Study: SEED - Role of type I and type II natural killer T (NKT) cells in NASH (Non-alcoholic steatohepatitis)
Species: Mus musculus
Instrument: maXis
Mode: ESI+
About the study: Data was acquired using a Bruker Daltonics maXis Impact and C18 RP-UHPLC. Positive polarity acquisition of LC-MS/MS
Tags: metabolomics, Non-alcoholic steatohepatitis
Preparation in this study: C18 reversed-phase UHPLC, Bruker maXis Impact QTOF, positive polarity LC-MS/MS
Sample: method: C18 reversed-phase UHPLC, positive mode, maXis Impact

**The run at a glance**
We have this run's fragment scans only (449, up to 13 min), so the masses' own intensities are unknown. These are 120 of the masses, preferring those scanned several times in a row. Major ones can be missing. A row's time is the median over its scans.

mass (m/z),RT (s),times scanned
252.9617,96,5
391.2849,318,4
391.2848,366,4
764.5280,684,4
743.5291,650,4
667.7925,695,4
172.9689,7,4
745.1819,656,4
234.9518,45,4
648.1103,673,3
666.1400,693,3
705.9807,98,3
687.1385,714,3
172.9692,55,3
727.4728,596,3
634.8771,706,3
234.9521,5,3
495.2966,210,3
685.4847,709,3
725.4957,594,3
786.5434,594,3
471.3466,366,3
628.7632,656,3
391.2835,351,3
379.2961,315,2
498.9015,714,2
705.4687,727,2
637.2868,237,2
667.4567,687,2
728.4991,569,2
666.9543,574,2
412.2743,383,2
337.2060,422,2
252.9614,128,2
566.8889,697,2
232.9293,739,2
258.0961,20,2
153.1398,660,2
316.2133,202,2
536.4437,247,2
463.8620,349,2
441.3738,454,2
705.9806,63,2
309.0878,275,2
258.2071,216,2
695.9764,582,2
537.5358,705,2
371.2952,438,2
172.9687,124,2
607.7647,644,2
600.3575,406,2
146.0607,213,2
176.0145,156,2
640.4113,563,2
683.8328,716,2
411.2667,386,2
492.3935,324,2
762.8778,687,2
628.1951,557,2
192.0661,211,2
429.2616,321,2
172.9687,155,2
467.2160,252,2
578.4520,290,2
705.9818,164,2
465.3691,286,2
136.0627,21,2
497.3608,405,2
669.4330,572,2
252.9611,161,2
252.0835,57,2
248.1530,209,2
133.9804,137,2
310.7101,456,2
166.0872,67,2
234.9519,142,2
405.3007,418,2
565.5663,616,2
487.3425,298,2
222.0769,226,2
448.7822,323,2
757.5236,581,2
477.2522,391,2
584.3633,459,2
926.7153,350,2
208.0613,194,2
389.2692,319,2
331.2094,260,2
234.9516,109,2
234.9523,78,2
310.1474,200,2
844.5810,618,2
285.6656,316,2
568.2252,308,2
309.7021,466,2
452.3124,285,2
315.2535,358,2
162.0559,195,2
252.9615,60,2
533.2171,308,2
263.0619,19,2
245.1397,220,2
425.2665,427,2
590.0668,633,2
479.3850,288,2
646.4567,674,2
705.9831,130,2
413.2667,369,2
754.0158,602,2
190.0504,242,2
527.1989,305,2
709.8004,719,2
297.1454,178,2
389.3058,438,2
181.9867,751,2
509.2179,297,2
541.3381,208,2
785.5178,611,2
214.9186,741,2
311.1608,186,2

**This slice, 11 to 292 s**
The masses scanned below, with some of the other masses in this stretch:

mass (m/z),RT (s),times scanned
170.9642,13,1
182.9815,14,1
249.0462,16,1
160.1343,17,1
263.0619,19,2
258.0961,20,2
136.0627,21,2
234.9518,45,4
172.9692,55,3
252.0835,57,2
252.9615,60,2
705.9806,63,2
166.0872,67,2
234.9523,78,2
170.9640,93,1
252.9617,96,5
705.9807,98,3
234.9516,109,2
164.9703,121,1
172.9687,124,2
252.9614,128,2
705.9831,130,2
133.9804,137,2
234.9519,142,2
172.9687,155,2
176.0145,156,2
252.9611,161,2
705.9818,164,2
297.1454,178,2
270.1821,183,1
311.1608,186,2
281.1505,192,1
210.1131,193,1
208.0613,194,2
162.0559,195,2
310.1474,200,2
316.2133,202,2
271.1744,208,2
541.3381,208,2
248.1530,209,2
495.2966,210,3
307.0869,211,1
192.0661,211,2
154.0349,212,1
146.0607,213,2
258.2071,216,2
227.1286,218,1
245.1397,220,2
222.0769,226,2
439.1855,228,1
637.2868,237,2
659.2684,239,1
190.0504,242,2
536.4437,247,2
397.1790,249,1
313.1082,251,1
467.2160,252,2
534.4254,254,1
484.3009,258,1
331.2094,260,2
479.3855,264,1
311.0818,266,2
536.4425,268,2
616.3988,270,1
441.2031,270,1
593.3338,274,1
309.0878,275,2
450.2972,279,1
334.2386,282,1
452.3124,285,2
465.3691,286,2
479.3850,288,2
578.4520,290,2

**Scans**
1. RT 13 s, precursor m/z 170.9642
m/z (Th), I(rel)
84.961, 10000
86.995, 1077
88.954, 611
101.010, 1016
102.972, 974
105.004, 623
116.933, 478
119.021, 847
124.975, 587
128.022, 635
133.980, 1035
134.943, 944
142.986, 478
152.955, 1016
Likely inorganic or metal-containing ion.

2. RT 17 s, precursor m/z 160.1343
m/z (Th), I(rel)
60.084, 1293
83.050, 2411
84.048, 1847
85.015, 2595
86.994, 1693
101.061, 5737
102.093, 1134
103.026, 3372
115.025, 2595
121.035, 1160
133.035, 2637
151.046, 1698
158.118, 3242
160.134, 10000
The ion is C8H18NO2+.

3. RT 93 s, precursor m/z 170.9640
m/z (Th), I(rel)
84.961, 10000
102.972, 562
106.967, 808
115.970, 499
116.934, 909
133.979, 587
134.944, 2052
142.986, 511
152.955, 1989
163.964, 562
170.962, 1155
Likely inorganic or metal-containing ion.

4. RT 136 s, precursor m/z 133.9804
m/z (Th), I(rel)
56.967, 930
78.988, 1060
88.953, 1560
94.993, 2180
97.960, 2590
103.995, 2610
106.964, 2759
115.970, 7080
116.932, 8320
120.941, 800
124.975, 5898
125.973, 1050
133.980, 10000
Likely inorganic or metal-containing ion.

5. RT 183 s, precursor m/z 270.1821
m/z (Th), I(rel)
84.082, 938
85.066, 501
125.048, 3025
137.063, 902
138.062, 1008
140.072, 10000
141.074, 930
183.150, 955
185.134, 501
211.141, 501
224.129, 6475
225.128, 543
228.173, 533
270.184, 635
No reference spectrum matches. Formula: undetermined. Small ions: 140.072 C7H10NO2+, 84.082 C5H10N+.

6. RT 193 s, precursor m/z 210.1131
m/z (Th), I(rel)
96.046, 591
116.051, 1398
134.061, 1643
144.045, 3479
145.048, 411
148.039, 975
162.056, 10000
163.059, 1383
The ion is C11H16NO3+.
Annotated peaks: m/z 96.046 C5H6NO+; m/z 116.051 C8H6N+; m/z 134.061 C8H8NO+ loss of C3H8O2; m/z 144.045 C9H6NO+; m/z 148.039 C8H6NO2+; m/z 162.056 C9H8NO2+

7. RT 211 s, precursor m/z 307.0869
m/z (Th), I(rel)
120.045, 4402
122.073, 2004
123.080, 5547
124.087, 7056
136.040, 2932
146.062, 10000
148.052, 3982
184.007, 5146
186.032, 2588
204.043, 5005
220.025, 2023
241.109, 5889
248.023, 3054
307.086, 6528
C13H15N4O3S+; most likely C13H14N4O3S as [M+H]+. No structure assigned. Likely class: Benzene and substituted derivatives.
Annotated peaks: m/z 120.045 C7H6NO+; m/z 122.073 C8H10O+•; m/z 123.080 C6H9N3+•; m/z 124.087 C6H10N3+; m/z 136.040 C7H6NO2+; m/z 146.062 C9H8NO+; m/z 148.052 C7H6N3O+; m/z 184.007 C7H6NO3S+; m/z 186.032 C11H6O3+•; m/z 241.109 C13H13N4O+ loss of H2O2S; m/z 307.086 precursor
Chance of each structure for C13H14N4O3S [M+H]+: Cc1cc(C)nc(NS(=O)(=O)c2ccc(NC=O)cc2)n1: 46%; formylsulfamethin, Cc1cc(NS(=O)(=O)c2ccc(NC=O)cc2)nc(C)n1: 11%; C=Nc1ccc(S(=O)(=O)Nc2nc(C)cc(C)n2)cc1O (in silico): 3%; other: 40%

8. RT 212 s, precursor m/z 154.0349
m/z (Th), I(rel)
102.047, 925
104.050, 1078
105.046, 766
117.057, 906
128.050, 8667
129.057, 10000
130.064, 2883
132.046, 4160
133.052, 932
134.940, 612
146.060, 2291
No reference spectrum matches. Formula: undetermined.

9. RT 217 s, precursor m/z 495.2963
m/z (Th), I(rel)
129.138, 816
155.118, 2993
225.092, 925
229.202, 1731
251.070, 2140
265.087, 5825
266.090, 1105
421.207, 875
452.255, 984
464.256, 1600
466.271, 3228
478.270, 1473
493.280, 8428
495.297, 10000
C28H39N4O4+; most likely C28H38N4O4 as [M+H]+. No structure assigned. This scan alone may not settle the call.
Annotated peaks: m/z 155.118 C8H15N2O+; m/z 225.092 C15H13O2+; m/z 229.202 C11H25N4O+; m/z 251.070 C14H9N3O2+•; m/z 265.087 C17H13O3+; m/z 452.255 C26H34N3O4+ loss of C2H5N; m/z 464.256 C27H34N3O4+ loss of CH5N; m/z 466.271 C27H36N3O4+ loss of CH3N; m/z 478.270 C28H36N3O4+ loss of NH3; m/z 495.297 precursor
Chance of each structure for C28H38N4O4 [M+H]+: O=C1CC2NCCCNCCCCN(CCCN1)C(=O)CCc1ccc(O)c(c1)Oc1ccc2cc1 (in silico): 15%; other: 85%

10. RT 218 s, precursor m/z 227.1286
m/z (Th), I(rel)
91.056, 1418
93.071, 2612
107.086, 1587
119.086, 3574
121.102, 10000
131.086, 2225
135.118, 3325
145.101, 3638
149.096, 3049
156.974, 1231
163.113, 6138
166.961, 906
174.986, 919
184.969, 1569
C12H19O4+; most likely C12H18O4 as [M+H]+. No structure assigned.
Annotated peaks: m/z 93.071 C7H9+; m/z 107.086 C8H11+; m/z 119.086 C9H11+; m/z 121.102 C9H13+; m/z 131.086 C10H11+; m/z 135.118 C10H15+ loss of C2H4O4; m/z 145.101 C11H13+; m/z 149.096 C10H13O+ loss of C2H6O3; m/z 163.113 C11H15O+ loss of CH2O2 + H2O
Chance of each structure for C12H18O4 [M+H]+: 12-hydroxyjasmonic acid, O=C(O)CC1CCC(=O)C1CC=CCCO: 16%; 5-[4-(5-oxooxolan-2-yl)butyl]oxolan-2-one, O=C1CCC(CCCCC2CCC(=O)O2)O1: 10%; 3-(2-oxo-1-oxaspiro[4.5]decan-4-yl)propanoic acid, O=C(O)CCC1CC(=O)OC12CCCCC2: 3%; other: 71%

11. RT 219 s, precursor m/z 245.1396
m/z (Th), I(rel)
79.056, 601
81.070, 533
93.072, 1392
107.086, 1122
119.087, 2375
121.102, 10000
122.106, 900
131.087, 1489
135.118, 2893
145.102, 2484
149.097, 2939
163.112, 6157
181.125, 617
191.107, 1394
C12H21O5+; most likely C12H20O5 as [M+H]+. No structure assigned.
Annotated peaks: m/z 81.070 C6H9+; m/z 107.086 C8H11+; m/z 119.087 C9H11+; m/z 121.102 C9H13+; m/z 131.087 C10H11+; m/z 135.118 C10H15+; m/z 145.102 C11H13+; m/z 149.097 C10H13O+; m/z 163.112 C11H15O+; m/z 191.107 C12H15O2+ loss of 3 H2O

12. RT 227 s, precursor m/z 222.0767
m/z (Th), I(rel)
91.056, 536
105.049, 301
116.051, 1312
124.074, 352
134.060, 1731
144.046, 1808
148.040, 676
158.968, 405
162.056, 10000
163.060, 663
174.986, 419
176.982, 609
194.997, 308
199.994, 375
C11H12NO4+; most likely C11H11NO4 as [M+H]+. No structure assigned. This scan alone may not settle the call.
Annotated peaks: m/z 116.051 C8H6N+; m/z 134.060 C8H8NO+ loss of C3H4O3; m/z 148.040 C8H6NO2+ loss of C3H6O2; m/z 162.056 C9H8NO2+ loss of C2H4O2
Chance of each structure for C11H11NO4 [M+H]+: 3,5-dihydroxy-3-(2-oxopropyl)-1H-indol-2-one, CC(=O)CC1(O)C(=O)Nc2ccc(O)cc21: 19%; Methyl 5-hydroxyoxindole-3-acetate, COC(=O)CC1C(=O)Nc2ccc(O)cc21: 14%; (7-hydroxy-2-oxo-3,4-dihydro-1H-quinolin-3-yl) acetate, CC(=O)OC1Cc2ccc(O)cc2NC1=O: 3%; other: 64%

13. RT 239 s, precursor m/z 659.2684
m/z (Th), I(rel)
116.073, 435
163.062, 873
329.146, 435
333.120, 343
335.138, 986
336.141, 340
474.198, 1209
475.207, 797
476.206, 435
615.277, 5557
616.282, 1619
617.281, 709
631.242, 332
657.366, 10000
The ion is C33H40N4NaO9+. Another ion of the same compound would help confirm this. Some main peaks are unassigned, so the spectrum may be mixed.

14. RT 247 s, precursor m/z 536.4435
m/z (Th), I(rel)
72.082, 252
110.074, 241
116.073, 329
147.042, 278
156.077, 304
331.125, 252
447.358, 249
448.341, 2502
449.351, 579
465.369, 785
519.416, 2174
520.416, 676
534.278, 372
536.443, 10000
C31H58N3O4+; most likely C31H57N3O4 as [M+H]+. No structure assigned.
Annotated peaks: m/z 72.082 C4H10N+; m/z 156.077 C6H10N3O2+; m/z 447.358 C27H47N2O3+ loss of C4H11NO; m/z 449.351 C27H47NO4+•; m/z 465.369 C27H49N2O4+ loss of C4H9N; m/z 519.416 C31H55N2O4+ loss of NH3; m/z 520.416 C30H54N3O4+ loss of CH4; m/z 536.443 precursor
Chance of each structure for C31H57N3O4 [M+H]+: CC(CCC(=O)NCCCNCCCCN)C1CCC2C3C(O)C(O)C4CC(O)CCC4(C)C3CCC12C (in silico): 13%; Spermidine-CA, CC(CCC(=O)NCCCNCCCCN)C1CCC2C3C(O)CC4CC(O)CCC4(C)C3CC(O)C12C (in silico): 3%; other: 84%

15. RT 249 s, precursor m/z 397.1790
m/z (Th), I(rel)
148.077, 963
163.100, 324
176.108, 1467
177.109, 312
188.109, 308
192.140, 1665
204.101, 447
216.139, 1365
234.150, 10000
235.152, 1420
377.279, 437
Best ion formula, uncertain: C19H29N2O5S+.
Annotated peaks: m/z 148.077 C9H10NO+; m/z 176.108 C11H14NO+; m/z 192.140 C12H18NO+; m/z 216.139 C14H18NO+; m/z 234.150 C14H20NO2+

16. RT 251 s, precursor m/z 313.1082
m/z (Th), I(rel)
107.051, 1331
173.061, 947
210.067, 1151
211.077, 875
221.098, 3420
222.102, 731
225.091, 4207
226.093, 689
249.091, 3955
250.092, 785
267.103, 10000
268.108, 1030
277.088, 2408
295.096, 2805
C18H17O5+; most likely C18H16O5 as [M+H]+. No structure assigned.
Annotated peaks: m/z 173.061 C11H9O2+; m/z 211.077 C14H11O2+; m/z 221.098 C16H13O+ loss of C2H4O4; m/z 225.091 C15H13O2+ loss of C3H4O3; m/z 249.091 C17H13O2+ loss of CH2O2 + H2O; m/z 267.103 C17H15O3+ loss of CH2O2; m/z 277.088 C18H13O3+ loss of 2 H2O

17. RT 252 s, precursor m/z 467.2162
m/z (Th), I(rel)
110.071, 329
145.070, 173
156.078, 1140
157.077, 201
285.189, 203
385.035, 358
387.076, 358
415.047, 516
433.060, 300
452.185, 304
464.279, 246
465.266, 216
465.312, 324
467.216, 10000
The ion is C24H32N2NaO6+. Another ion of the same compound would help confirm this.

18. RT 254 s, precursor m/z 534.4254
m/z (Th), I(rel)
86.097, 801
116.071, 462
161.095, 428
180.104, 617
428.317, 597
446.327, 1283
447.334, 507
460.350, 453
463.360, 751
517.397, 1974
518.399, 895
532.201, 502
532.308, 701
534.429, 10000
Best ion formula, uncertain: C31H56N3O4+. This scan alone may not settle the call.

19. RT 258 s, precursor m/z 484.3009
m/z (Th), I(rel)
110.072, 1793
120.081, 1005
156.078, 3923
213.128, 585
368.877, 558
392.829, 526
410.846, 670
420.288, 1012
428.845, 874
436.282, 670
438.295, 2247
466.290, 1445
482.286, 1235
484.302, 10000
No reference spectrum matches. Formula: undetermined. Neutral losses: H2O to 466.290, CH2O2 to 438.295, CH2O2 + H2O to 420.288. Small ions: 120.081 C8H10N+.

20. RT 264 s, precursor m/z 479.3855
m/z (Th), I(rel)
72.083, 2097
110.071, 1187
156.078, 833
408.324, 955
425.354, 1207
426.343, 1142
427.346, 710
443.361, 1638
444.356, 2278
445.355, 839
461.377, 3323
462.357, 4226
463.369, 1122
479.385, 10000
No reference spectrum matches. Formula: undetermined. Neutral losses: H2O to 461.377, 3 H2O to 425.354.

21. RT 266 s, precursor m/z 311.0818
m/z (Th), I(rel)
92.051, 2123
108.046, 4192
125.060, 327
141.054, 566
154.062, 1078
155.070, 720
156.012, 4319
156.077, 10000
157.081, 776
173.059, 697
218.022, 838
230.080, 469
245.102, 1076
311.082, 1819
Likely Sulfadimethoxine, COc1cc(NS(=O)(=O)c2ccc(N)cc2)nc(OC)n1 (C12H14N4O4S, [M+H]+). Likely class: Benzene and substituted derivatives.
Annotated peaks: m/z 92.051 C6H6N+; m/z 108.046 C6H6NO+; m/z 154.062 C6H8N3O2+; m/z 156.012 C6H6NO2S+; m/z 156.077 C6H10N3O2+; m/z 311.082 precursor
Chance of each structure for C12H14N4O4S [M+H]+: Sulfadimethoxine, COc1cc(NS(=O)(=O)c2ccc(N)cc2)nc(OC)n1: 79%; sulphamoprine, COc1cc(OC)nc(NS(=O)(=O)c2ccc(N)cc2)n1: 9%; Sulfadoxine, COc1ncnc(NS(=O)(=O)c2ccc(N)cc2)c1OC: 5%; other: 7%

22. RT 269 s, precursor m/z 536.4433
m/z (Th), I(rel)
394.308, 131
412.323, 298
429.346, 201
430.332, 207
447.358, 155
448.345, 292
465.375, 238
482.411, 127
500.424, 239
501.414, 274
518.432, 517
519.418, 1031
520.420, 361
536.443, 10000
C31H58N3O4+; most likely C31H57N3O4 as [M+H]+. No structure assigned. Likely class: Steroids and steroid derivatives.
Annotated peaks: m/z 394.308 C22H40N3O3+; m/z 447.358 C27H47N2O3+ loss of C4H11NO; m/z 448.345 C27H46NO4+ loss of C4H12N2; m/z 500.424 C31H54N3O2+ loss of 2 H2O; m/z 518.432 C31H56N3O3+ loss of H2O; m/z 519.418 C31H55N2O4+ loss of NH3; m/z 536.443 precursor
Chance of each structure for C31H57N3O4 [M+H]+: CC(CCC(=O)NCCCNCCCCN)C1CCC2C3C(O)C(O)C4CC(O)CCC4(C)C3CCC12C (in silico): 11%; Spermidine-CA, CC(CCC(=O)NCCCNCCCCN)C1CCC2C3C(O)CC4CC(O)CCC4(C)C3CC(O)C12C (in silico): 3%; other: 86%

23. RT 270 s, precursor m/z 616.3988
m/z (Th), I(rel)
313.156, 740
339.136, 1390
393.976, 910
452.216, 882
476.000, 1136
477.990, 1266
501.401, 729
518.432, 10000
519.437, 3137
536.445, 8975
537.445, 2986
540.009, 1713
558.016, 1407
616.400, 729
C31H58N3O7S+; most likely C31H57N3O7S as [M+H]+. No structure assigned.

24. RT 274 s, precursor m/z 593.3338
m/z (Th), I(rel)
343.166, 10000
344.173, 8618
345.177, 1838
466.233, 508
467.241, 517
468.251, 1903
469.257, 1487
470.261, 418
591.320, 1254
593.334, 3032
C33H45N4O6+; most likely C33H44N4O6 as [M+H]+. No structure assigned. Likely class: Tetrapyrroles and derivatives.
Annotated peaks: m/z 343.166 C19H23N2O4+; m/z 344.173 C14H24N4O6+•; m/z 466.233 C26H32N3O5+; m/z 468.251 C26H34N3O5+; m/z 593.334 precursor
Chance of each structure for C33H44N4O6 [M+H]+: CCC1=C(C)C(=O)NC1CC1=NC(=Cc2[nH]c(CC3NC(=O)C(CC)C3C)c(C)c2CCC(=O)O)C(CCC(=O)O)=C1C (in silico): 12%; CCC=C(C)C(Cc1[nH]c(C=C2N=C(CC3NC(=O)C(C)=C3CC)C(C)=C2CCC(=O)O)c(CCC(=O)O)c1C)NC=O: 4%; other: 84%

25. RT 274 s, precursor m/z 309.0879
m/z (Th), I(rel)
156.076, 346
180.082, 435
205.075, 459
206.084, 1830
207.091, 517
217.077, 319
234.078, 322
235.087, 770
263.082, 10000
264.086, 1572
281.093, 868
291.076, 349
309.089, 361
Likely Flazin, O=C(O)c1cc2c([nH]c3ccccc32)c(-c2ccc(CO)o2)n1 (C17H12N2O4, [M+H]+).
Annotated peaks: m/z 180.082 C13H10N+; m/z 235.087 C15H11N2O+ loss of C2H2O3; m/z 263.082 C16H11N2O2+ loss of CH2O2; m/z 281.093 C16H13N2O3+ loss of CO; m/z 309.089 precursor
Chance of each structure for C17H12N2O4 [M+H]+: Flazin, O=C(O)c1cc2c([nH]c3ccccc32)c(-c2ccc(CO)o2)n1: 81%; other: 19%

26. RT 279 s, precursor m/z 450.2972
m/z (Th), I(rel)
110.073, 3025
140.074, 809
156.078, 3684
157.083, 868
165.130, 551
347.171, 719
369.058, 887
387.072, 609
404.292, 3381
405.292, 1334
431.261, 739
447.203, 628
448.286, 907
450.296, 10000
C24H40N3O5+; most likely C24H39N3O5 as [M+H]+. No structure assigned. Likely class: Carboxylic acids and derivatives.
Annotated peaks: m/z 110.073 C5H8N3+; m/z 156.078 C6H10N3O2+; m/z 404.292 C23H38N3O3+ loss of CH2O2; m/z 450.296 precursor

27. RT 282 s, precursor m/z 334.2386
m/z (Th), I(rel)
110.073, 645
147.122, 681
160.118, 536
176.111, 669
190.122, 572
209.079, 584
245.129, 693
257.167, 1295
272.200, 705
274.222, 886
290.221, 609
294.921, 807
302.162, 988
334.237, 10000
The ion is C20H32NO3+. This scan alone may not settle the call.

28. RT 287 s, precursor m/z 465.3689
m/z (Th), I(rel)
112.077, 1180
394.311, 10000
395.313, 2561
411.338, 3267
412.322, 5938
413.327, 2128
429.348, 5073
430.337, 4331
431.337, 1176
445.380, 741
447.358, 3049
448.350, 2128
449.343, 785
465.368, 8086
1,3-diaminopropane-CA, CC(CCC(=O)NCCCN)C1CCC2C3C(O)CC4CC(O)CCC4(C)C3CC(O)C12C or a close isomer (C27H48N2O4, [M+H]+). Likely class: Steroids and steroid derivatives.
Annotated peaks: m/z 112.077 C6H10NO+; m/z 411.338 C27H43N2O+ loss of 3 H2O; m/z 412.322 C27H42NO2+ loss of 2 H2O + NH3; m/z 429.348 C27H45N2O2+ loss of 2 H2O; m/z 447.358 C27H47N2O3+ loss of H2O; m/z 465.368 precursor
Chance of each structure for C27H48N2O4 [M+H]+: 1,3-diaminopropane-CA, CC(CCC(=O)NCCCN)C1CCC2C3C(O)CC4CC(O)CCC4(C)C3CC(O)C12C: 36%; CC(CCC(=O)NCCCN)C1CCC2C3C(O)C(O)C4CC(O)CCC4(C)C3CCC12C (in silico): 3%; other: 61%

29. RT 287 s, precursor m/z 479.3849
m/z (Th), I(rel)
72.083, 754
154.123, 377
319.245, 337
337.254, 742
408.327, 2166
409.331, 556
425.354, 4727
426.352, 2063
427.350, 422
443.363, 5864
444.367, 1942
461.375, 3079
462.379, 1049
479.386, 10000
Putrescine-CA, CC(CCC(=O)NCCCCN)C1CCC2C3C(O)CC4CC(O)CCC4(C)C3CC(O)C12C or a close isomer (C28H50N2O4, [M+H]+). Likely class: Steroids and steroid derivatives.
Annotated peaks: m/z 154.123 C9H16NO+; m/z 408.327 C28H42NO+; m/z 425.354 C28H45N2O+ loss of 3 H2O; m/z 443.363 C28H47N2O2+ loss of 2 H2O; m/z 461.375 C28H49N2O3+ loss of H2O; m/z 479.386 precursor
Chance of each structure for C28H50N2O4 [M+H]+: Putrescine-CA, CC(CCC(=O)NCCCCN)C1CCC2C3C(O)CC4CC(O)CCC4(C)C3CC(O)C12C: 49%; CC(CCC(=O)NCCCCN)C1CCC2C3C(O)C(O)C4CC(O)CCC4(C)C3CCC12C (in silico): 3%; other: 48%

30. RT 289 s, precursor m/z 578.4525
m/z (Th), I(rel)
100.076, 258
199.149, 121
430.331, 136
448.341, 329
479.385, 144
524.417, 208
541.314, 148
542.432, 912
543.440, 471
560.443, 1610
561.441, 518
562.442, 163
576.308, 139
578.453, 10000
C33H60N3O5+; most likely C33H59N3O5 as [M+H]+. No structure assigned. Likely class: Steroids and steroid derivatives. This scan alone may not settle the call.
Annotated peaks: m/z 100.076 C5H10NO+; m/z 199.149 C15H19+; m/z 430.331 C22H44N3O5+; m/z 479.385 C28H51N2O4+ loss of C5H9NO; m/z 542.432 C33H56N3O3+ loss of 2 H2O; m/z 543.440 C33H57N3O3+•; m/z 560.443 C33H58N3O4+ loss of H2O; m/z 578.453 precursor
Chance of each structure for C33H59N3O5 [M+H]+: CC(=O)NCCCCNCCCNC(=O)CCC(C)C1CCC2C3C(O)C(O)C4CC(O)CCC4(C)C3CCC12C: 16%; N-acetyl-spermidine-CA, CC(=O)NCCCCNCCCNC(=O)CCC(C)C1CCC2C3C(O)CC4CC(O)CCC4(C)C3CC(O)C12C: 15%; CC(=O)NCCCNCCCCNC(=O)CCC(C)C1CCC2C3C(O)CC4CC(O)CCC4(C)C3CC(O)C12C (in silico): 10%; other: 59%

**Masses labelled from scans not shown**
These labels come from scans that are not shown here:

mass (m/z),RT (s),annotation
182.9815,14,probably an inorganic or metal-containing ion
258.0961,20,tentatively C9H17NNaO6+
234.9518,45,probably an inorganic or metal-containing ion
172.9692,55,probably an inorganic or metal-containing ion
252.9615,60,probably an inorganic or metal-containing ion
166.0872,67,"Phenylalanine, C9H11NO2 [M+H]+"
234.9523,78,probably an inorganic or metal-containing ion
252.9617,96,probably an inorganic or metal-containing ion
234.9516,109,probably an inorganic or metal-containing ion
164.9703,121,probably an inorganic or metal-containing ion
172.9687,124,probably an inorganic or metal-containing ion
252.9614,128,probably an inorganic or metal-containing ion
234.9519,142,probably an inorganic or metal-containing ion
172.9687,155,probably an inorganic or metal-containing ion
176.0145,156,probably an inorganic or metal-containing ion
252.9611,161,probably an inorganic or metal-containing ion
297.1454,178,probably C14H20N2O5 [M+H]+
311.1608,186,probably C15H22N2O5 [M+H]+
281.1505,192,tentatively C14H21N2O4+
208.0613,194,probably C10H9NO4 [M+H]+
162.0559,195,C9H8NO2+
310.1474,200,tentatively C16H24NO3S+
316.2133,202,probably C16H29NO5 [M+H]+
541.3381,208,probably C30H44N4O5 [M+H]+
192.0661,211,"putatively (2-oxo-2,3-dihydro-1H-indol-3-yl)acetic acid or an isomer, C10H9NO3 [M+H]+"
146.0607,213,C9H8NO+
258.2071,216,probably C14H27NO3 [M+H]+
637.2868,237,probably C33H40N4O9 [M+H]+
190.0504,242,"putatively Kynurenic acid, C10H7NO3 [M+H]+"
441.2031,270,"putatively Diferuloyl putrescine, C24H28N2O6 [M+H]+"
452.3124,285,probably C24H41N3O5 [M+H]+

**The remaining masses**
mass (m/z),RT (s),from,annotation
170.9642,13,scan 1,probably an inorganic or metal-containing ion
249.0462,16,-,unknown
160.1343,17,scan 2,probably C8H18NO2+
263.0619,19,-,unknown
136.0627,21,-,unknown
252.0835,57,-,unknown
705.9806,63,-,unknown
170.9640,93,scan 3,probably an inorganic or metal-containing ion
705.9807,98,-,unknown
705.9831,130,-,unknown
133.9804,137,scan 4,probably an inorganic or metal-containing ion
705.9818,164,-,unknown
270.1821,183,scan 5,unknown
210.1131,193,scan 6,C11H16NO3+
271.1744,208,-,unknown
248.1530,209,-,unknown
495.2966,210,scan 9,probably C28H38N4O4 [M+H]+
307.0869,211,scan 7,probably C13H14N4O3S [M+H]+
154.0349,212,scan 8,unknown
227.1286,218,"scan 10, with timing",probably [M+H-H2O]+ of the molecule that gives 245.1397 (C12H20O5)
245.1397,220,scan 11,probably C12H20O5 [M+H]+
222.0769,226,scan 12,probably C11H11NO4 [M+H]+
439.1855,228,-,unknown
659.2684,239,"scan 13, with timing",probably [M+Na]+ of the molecule that gives 637.2868 (C33H40N4O9)
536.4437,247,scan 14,probably C31H57N3O4 [M+H]+
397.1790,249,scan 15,tentatively C19H29N2O5S+
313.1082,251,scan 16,probably C18H16O5 [M+H]+
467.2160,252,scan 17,probably C24H32N2NaO6+
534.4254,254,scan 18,tentatively C31H56N3O4+
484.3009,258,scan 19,unknown
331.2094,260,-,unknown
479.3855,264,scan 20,unknown
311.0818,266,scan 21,"likely Sulfadimethoxine, C12H14N4O4S [M+H]+, often an added standard"
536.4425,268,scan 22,probably C31H57N3O4 [M+H]+
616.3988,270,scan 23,probably C31H57N3O7S [M+H]+
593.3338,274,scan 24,probably C33H44N4O6 [M+H]+
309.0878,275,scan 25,"likely Flazin, C17H12N2O4 [M+H]+"
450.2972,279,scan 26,probably C24H39N3O5 [M+H]+
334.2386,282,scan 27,probably C20H32NO3+
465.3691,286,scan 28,"1,3-diaminopropane-CA or an isomer, C27H48N2O4 [M+H]+"
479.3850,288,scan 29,"Putrescine-CA or an isomer, C28H50N2O4 [M+H]+"
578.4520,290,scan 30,probably C33H59N3O5 [M+H]+

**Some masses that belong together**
- At 220 s, 2 masses probably come from one molecule, C12H20O5: 245.1397 [M+H]+ and 227.1286 [M+H-H2O]+.
- At 237 s, 2 masses probably come from one molecule, C33H40N4O9: 637.2868 [M+H]+ and 659.2684 [M+Na]+.